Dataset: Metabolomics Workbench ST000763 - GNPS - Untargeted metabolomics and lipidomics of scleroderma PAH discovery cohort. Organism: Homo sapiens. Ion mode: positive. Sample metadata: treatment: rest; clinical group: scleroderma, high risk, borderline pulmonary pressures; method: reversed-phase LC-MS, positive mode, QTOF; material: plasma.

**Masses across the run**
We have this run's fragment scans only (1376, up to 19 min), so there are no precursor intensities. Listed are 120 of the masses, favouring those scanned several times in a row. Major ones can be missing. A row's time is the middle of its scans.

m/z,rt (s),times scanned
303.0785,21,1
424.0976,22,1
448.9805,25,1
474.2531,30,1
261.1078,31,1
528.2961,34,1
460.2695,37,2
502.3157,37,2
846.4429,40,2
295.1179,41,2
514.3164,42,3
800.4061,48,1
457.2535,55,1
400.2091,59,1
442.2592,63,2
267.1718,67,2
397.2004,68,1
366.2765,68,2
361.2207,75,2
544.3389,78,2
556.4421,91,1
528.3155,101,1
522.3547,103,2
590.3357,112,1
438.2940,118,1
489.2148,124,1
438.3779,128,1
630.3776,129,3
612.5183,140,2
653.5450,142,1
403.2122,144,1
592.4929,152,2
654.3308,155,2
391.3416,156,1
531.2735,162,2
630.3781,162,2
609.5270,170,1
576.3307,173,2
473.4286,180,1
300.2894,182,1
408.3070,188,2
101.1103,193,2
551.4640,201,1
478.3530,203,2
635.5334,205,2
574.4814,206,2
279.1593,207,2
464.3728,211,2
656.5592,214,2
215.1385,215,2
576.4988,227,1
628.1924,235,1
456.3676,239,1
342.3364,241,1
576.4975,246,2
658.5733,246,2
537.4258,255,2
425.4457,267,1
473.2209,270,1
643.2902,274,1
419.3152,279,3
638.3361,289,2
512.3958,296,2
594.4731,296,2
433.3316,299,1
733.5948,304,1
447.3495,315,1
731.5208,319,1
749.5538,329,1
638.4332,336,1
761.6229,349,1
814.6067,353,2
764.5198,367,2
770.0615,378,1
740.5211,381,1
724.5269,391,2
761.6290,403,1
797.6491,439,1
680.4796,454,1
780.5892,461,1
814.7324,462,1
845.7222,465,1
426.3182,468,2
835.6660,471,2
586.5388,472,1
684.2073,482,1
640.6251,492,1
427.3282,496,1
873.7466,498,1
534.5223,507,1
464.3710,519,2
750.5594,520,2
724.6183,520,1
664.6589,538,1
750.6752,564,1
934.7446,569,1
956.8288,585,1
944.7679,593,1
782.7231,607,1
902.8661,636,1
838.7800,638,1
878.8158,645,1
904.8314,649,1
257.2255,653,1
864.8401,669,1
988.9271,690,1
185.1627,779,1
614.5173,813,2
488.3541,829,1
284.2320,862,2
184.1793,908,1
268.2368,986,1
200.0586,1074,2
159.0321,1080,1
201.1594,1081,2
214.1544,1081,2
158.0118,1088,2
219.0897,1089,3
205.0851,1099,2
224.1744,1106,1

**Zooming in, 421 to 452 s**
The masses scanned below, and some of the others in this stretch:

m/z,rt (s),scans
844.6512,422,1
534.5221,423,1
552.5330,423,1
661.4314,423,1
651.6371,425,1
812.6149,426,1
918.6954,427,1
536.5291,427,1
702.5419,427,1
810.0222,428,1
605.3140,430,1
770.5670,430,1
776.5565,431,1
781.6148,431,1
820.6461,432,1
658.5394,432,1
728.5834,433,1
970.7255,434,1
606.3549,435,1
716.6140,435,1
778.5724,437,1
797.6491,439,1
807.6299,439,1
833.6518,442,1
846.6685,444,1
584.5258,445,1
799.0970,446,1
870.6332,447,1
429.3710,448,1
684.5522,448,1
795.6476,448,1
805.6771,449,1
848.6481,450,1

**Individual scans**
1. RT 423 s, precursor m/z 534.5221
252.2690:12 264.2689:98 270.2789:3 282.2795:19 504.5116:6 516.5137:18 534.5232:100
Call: Ion formula C35H68NO2+; adduct and structure open. Estimated probability 1.00. Class: Sphingolipids.
Peak formulas, by exact mass:
- 252.2690 C17H34N+
- 264.2689 C18H34N+
- 282.2795 C18H36NO+
- 504.5116 C34H66NO+
- 516.5137 C35H66NO+
- 534.5232 C35H68NO2+ precursor

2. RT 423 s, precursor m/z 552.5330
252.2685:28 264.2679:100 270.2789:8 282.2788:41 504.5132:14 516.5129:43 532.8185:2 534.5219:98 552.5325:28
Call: Fragments are those of a ceramide. Mass fits Cer 18:1;O2/17:0, C35H69NO3, as [M+H]+.
Peak formulas, by exact mass:
- 252.2685 C17H34N+
- 264.2679 C18H34N+
- 270.2789 C17H36NO+
- 282.2788 C18H36NO+
- 504.5132 C34H66NO+
- 516.5129 C35H66NO+
- 534.5219 C35H68NO2+
- 552.5325 C35H70NO3+ precursor

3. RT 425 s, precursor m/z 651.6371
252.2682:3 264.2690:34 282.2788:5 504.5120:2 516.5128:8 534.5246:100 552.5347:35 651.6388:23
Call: Lipid Cer 41:2;O2 (C41H79NO3, [M+NH4]+); chains and positions are not fixed. Estimated probability 0.91.
Peak formulas, by exact mass:
- 264.2690 C18H34N+
- 282.2788 C18H36NO+
- 534.5246 C35H68NO2+
- 552.5347 C35H70NO3+
- 651.6388 C41H83N2O3+ precursor

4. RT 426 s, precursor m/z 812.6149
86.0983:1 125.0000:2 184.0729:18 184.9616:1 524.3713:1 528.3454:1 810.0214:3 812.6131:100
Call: Level 3: PC 38:3 | C46H86NO8P | [M+H]+.
Peak formulas, by exact mass:
- 125.0000 C2H6O4P+
- 184.0729 C5H15NO4P+
- 524.3713 C26H55NO7P+
- 812.6131 C46H87NO8P+ precursor

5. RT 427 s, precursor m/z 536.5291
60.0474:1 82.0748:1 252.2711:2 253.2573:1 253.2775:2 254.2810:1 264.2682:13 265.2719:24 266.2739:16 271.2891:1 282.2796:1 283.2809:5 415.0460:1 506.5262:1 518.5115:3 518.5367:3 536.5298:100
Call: Tentative composition C35H68NO2+. What was isolated is the M+2 isotope of that ion.

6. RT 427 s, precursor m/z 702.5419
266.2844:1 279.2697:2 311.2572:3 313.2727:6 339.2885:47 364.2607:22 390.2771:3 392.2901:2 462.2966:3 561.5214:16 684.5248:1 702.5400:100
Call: Likely formula C39H76NO7P ([M+H]+, ion C39H77NO7P+). Estimated probability 1.00. Class: Glycerophospholipids.
Peak formulas, by exact mass:
- 311.2572 C19H35O3+
- 313.2727 C19H37O3+
- 339.2885 C21H39O3+
- 364.2607 C18H39NO4P+
- 390.2771 C20H41NO4P+
- 462.2966 C23H45NO6P+
- 561.5214 C37H69O3+
- 702.5400 C39H77NO7P+ precursor

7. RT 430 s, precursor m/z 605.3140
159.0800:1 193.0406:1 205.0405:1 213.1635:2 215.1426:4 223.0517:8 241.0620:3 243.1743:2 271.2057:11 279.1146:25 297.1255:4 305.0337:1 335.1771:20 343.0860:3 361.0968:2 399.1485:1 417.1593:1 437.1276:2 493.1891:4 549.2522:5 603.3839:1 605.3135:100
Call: Level 3: C33H50O6P2 | [M+H]+ | Bis (2,4-di-tert-butylphenyl) pentaerythritol diphosphite or isomer | CC(C)(C)c1ccc(OP2OCC3(CO2)COP(Oc2ccc(C(C)(C)C)cc2C(C)(C)C)OC3)c(C(C)(C)C)c1.
Peak formulas, by exact mass:
- 159.0800 C11H11O+
- 213.1635 C16H21+
- 215.1426 C15H19O+
- 223.0517 C11H12O3P+
- 243.1743 C17H23O+
- 271.2057 C19H27O+
- 279.1146 C15H20O3P+
- 335.1771 C19H28O3P+
- 605.3135 C33H51O6P2+ precursor

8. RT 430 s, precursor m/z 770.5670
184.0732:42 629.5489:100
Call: Ion formula C43H81NO8P+; adduct and structure open. Estimated probability 1.00. Class: Glycerophospholipids.
Peak formulas, by exact mass:
- 184.0732 C5H15NO4P+
- 629.5489 C41H73O4+

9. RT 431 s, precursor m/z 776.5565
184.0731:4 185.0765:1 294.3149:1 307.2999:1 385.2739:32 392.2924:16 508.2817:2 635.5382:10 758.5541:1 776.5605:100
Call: Ion formula C45H79NO7P+; adduct and structure open. Estimated probability 1.00. Class: Glycerophospholipids.
Peak formulas, by exact mass:
- 184.0731 C5H15NO4P+
- 508.2817 C27H43NO6P+
- 776.5605 C45H79NO7P+ precursor

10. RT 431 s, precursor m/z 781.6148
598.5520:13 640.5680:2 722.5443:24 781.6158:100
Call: Likely formula C43H87N2O6P ([M+Na]+, ion C43H87N2NaO6P+). Estimated probability 0.90. Class: Sphingolipids.
Peak formulas, by exact mass:
- 722.5443 C40H78NNaO6P+
- 781.6158 C43H87N2NaO6P+ precursor

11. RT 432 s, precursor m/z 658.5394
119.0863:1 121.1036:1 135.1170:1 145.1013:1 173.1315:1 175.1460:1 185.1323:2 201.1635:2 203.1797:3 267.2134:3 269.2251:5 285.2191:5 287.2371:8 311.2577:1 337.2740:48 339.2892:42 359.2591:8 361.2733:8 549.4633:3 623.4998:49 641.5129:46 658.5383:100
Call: Fragments are those of a diacylglycerol. Mass fits DG 38:6, C41H68O5, as [M+NH4]+.
Peak formulas, by exact mass:
- 201.1635 C15H21+
- 203.1797 C15H23+
- 269.2251 C20H29+
- 287.2371 C20H31O+
- 337.2740 C21H37O3+
- 339.2892 C21H39O3+
- 359.2591 C23H35O3+
- 361.2733 C23H37O3+
- 549.4633 C38H61O2+
- 623.4998 C41H67O4+
- 641.5129 C41H69O5+
- 658.5383 C41H72NO5+ precursor

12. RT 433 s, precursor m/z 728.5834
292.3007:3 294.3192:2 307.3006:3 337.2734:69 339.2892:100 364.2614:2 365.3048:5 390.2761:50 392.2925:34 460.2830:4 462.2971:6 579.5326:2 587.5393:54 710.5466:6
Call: Ranked ion formulas (unconfirmed): C45H78NO6+, score 0.21.

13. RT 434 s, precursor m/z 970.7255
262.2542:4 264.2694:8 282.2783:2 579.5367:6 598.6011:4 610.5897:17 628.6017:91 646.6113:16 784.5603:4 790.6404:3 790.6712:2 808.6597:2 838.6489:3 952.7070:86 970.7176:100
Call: Likely formula C54H99NO13 ([M+H]+, ion C54H100NO13+). Estimated probability 0.98. Class: Sphingolipids.
Peak formulas, by exact mass:
- 262.2542 C18H32N+
- 264.2694 C18H34N+
- 579.5367 C37H71O4+
- 628.6017 C42H78NO2+
- 646.6113 C42H80NO3+
- 784.5603 C43H78NO11+
- 952.7070 C54H98NO12+
- 970.7176 C54H100NO13+ precursor

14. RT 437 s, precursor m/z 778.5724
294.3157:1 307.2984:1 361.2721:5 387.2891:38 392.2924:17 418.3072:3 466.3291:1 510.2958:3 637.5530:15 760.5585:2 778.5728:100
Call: A weak lead: PE O-40:6, C45H80NO7P, [M+H]+. Estimated probability 0.55.
Peak formulas, by exact mass:
- 361.2721 C23H37O3+
- 387.2891 C25H39O3+
- 418.3072 C22H45NO4P+
- 510.2958 C27H45NO6P+
- 778.5728 C45H81NO7P+ precursor

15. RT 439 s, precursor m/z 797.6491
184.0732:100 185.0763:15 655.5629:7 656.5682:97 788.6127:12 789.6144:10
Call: Tentative composition C46H90N2O6P+.

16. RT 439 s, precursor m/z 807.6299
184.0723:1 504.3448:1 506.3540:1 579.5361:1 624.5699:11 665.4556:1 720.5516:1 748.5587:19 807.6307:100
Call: Lipid SM 40:2;O2 (C45H89N2O6P, [M+Na]+); chains and positions are not fixed. Estimated probability 0.99.
Peak formulas, by exact mass:
- 748.5587 C42H80NNaO6P+
- 807.6307 C45H89N2NaO6P+ precursor

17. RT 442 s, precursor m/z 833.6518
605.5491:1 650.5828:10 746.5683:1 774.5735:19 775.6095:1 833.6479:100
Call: Lipid SM 42:3;O2 (C47H91N2O6P, [M+Na]+); chains and positions are not fixed. Estimated probability 1.00.
Peak formulas, by exact mass:
- 774.5735 C44H82NNaO6P+
- 833.6479 C47H91N2NaO6P+ precursor

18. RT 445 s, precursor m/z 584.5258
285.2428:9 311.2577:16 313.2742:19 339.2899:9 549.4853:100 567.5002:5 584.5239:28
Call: Likely formula C35H66O5 ([M+NH4]+, ion C35H70NO5+). Estimated probability 1.00. Class: Glycerolipids.
Peak formulas, by exact mass:
- 285.2428 C17H33O3+
- 311.2577 C19H35O3+
- 313.2742 C19H37O3+
- 339.2899 C21H39O3+
- 549.4853 C35H65O4+
- 567.5002 C35H67O5+
- 584.5239 C35H70NO5+ precursor

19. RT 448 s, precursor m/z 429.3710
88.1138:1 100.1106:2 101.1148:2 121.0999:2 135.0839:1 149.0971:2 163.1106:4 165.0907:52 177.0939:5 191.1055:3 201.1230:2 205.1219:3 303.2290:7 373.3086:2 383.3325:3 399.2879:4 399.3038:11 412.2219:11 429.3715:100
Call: Ion formula C29H49O2+; adduct and structure open. Estimated probability 0.96.
Peak formulas, by exact mass:
- 149.0971 C10H13O+
- 165.0907 C10H13O2+
- 191.1055 C12H15O2+
- 205.1219 C13H17O2+
- 373.3086 C25H41O2+
- 383.3325 C27H43O+
- 429.3715 C29H49O2+ precursor

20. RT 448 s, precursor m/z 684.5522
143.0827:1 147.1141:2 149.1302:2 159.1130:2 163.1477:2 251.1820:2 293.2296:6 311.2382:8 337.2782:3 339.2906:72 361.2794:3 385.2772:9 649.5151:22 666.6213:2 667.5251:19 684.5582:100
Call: diacylglycerol; DG 18:1_22:6; C43H70O5; [M+NH4]+.
Peak formulas, by exact mass:
- 311.2382 C22H31O+
- 339.2906 C21H39O3+
- 649.5151 C43H69O4+
- 684.5582 C43H74NO5+ precursor

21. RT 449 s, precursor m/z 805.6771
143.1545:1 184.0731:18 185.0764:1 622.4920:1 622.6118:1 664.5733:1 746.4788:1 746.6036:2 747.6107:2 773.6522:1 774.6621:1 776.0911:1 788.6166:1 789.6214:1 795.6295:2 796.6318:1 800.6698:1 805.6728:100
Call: Mass differences fit C3H9N to 746.6036. By mass alone: 143.1545 C8H19N2+.

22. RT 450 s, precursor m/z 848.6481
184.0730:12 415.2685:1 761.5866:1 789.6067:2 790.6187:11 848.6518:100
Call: Lipid: PC O-42:6 (C50H90NO7P, [M+H]+). Sum composition; the individual chains are not resolved.
Peak formulas, by exact mass:
- 184.0730 C5H15NO4P+
- 761.5866 C46H82O6P+
- 789.6067 C47H84NO6P+•
- 790.6187 C48H87O6P+•
- 848.6518 C50H91NO7P+ precursor

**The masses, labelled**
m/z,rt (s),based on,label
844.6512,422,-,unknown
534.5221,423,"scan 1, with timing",probably [M+H-H2O]+ of the molecule that gives 552.5330 (Cer 18:1;O2/17:0)
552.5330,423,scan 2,"Cer 18:1;O2/17:0, C35H69NO3 [M+H]+"
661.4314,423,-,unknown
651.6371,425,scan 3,"Cer 41:2;O2, C41H79NO3 [M+NH4]+"
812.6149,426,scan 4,"PC 38:3, C46H86NO8P [M+H]+"
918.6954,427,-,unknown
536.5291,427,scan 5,perhaps an isotope peak of C35H68NO2+
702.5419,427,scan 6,probably C39H76NO7P [M+H]+
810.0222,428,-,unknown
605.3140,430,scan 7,"tentatively Bis (2,4-di-tert-butylphenyl) pentaerythritol diphosphite or an isomer, C33H50O6P2 [M+H]+, usually a lab contaminant"
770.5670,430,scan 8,C43H81NO8P+
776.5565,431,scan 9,C45H79NO7P+
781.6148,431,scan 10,probably C43H87N2O6P [M+Na]+
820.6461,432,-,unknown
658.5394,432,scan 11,"DG 38:6, C41H68O5 [M+NH4]+"
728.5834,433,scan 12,unknown
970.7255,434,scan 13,probably C54H99NO13 [M+H]+
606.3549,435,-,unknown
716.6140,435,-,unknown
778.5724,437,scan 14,"tentatively PE O-40:6, C45H80NO7P [M+H]+"
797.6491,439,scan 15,tentatively C46H90N2O6P+
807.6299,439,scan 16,"SM 40:2;O2, C45H89N2O6P [M+Na]+"
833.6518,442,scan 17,"SM 42:3;O2, C47H91N2O6P [M+Na]+"
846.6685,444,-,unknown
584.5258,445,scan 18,probably C35H66O5 [M+NH4]+
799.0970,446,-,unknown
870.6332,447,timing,probably [M+Na]+ of the molecule that gives 848.6481 (PC O-42:6)
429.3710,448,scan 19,C29H49O2+
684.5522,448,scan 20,"DG 18:1_22:6, C43H70O5 [M+NH4]+"
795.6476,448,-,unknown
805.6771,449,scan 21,unknown
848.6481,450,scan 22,"PC O-42:6, C50H90NO7P [M+H]+"

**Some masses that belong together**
- At 423 s, 2 masses probably come from one molecule, Cer 18:1;O2/17:0 (C35H69NO3): 552.5330 [M+H]+ and 534.5221 [M+H-H2O]+.
- At 450 s, 2 masses probably come from one molecule, PC O-42:6 (C50H90NO7P): 848.6481 [M+H]+ and 870.6332 [M+Na]+.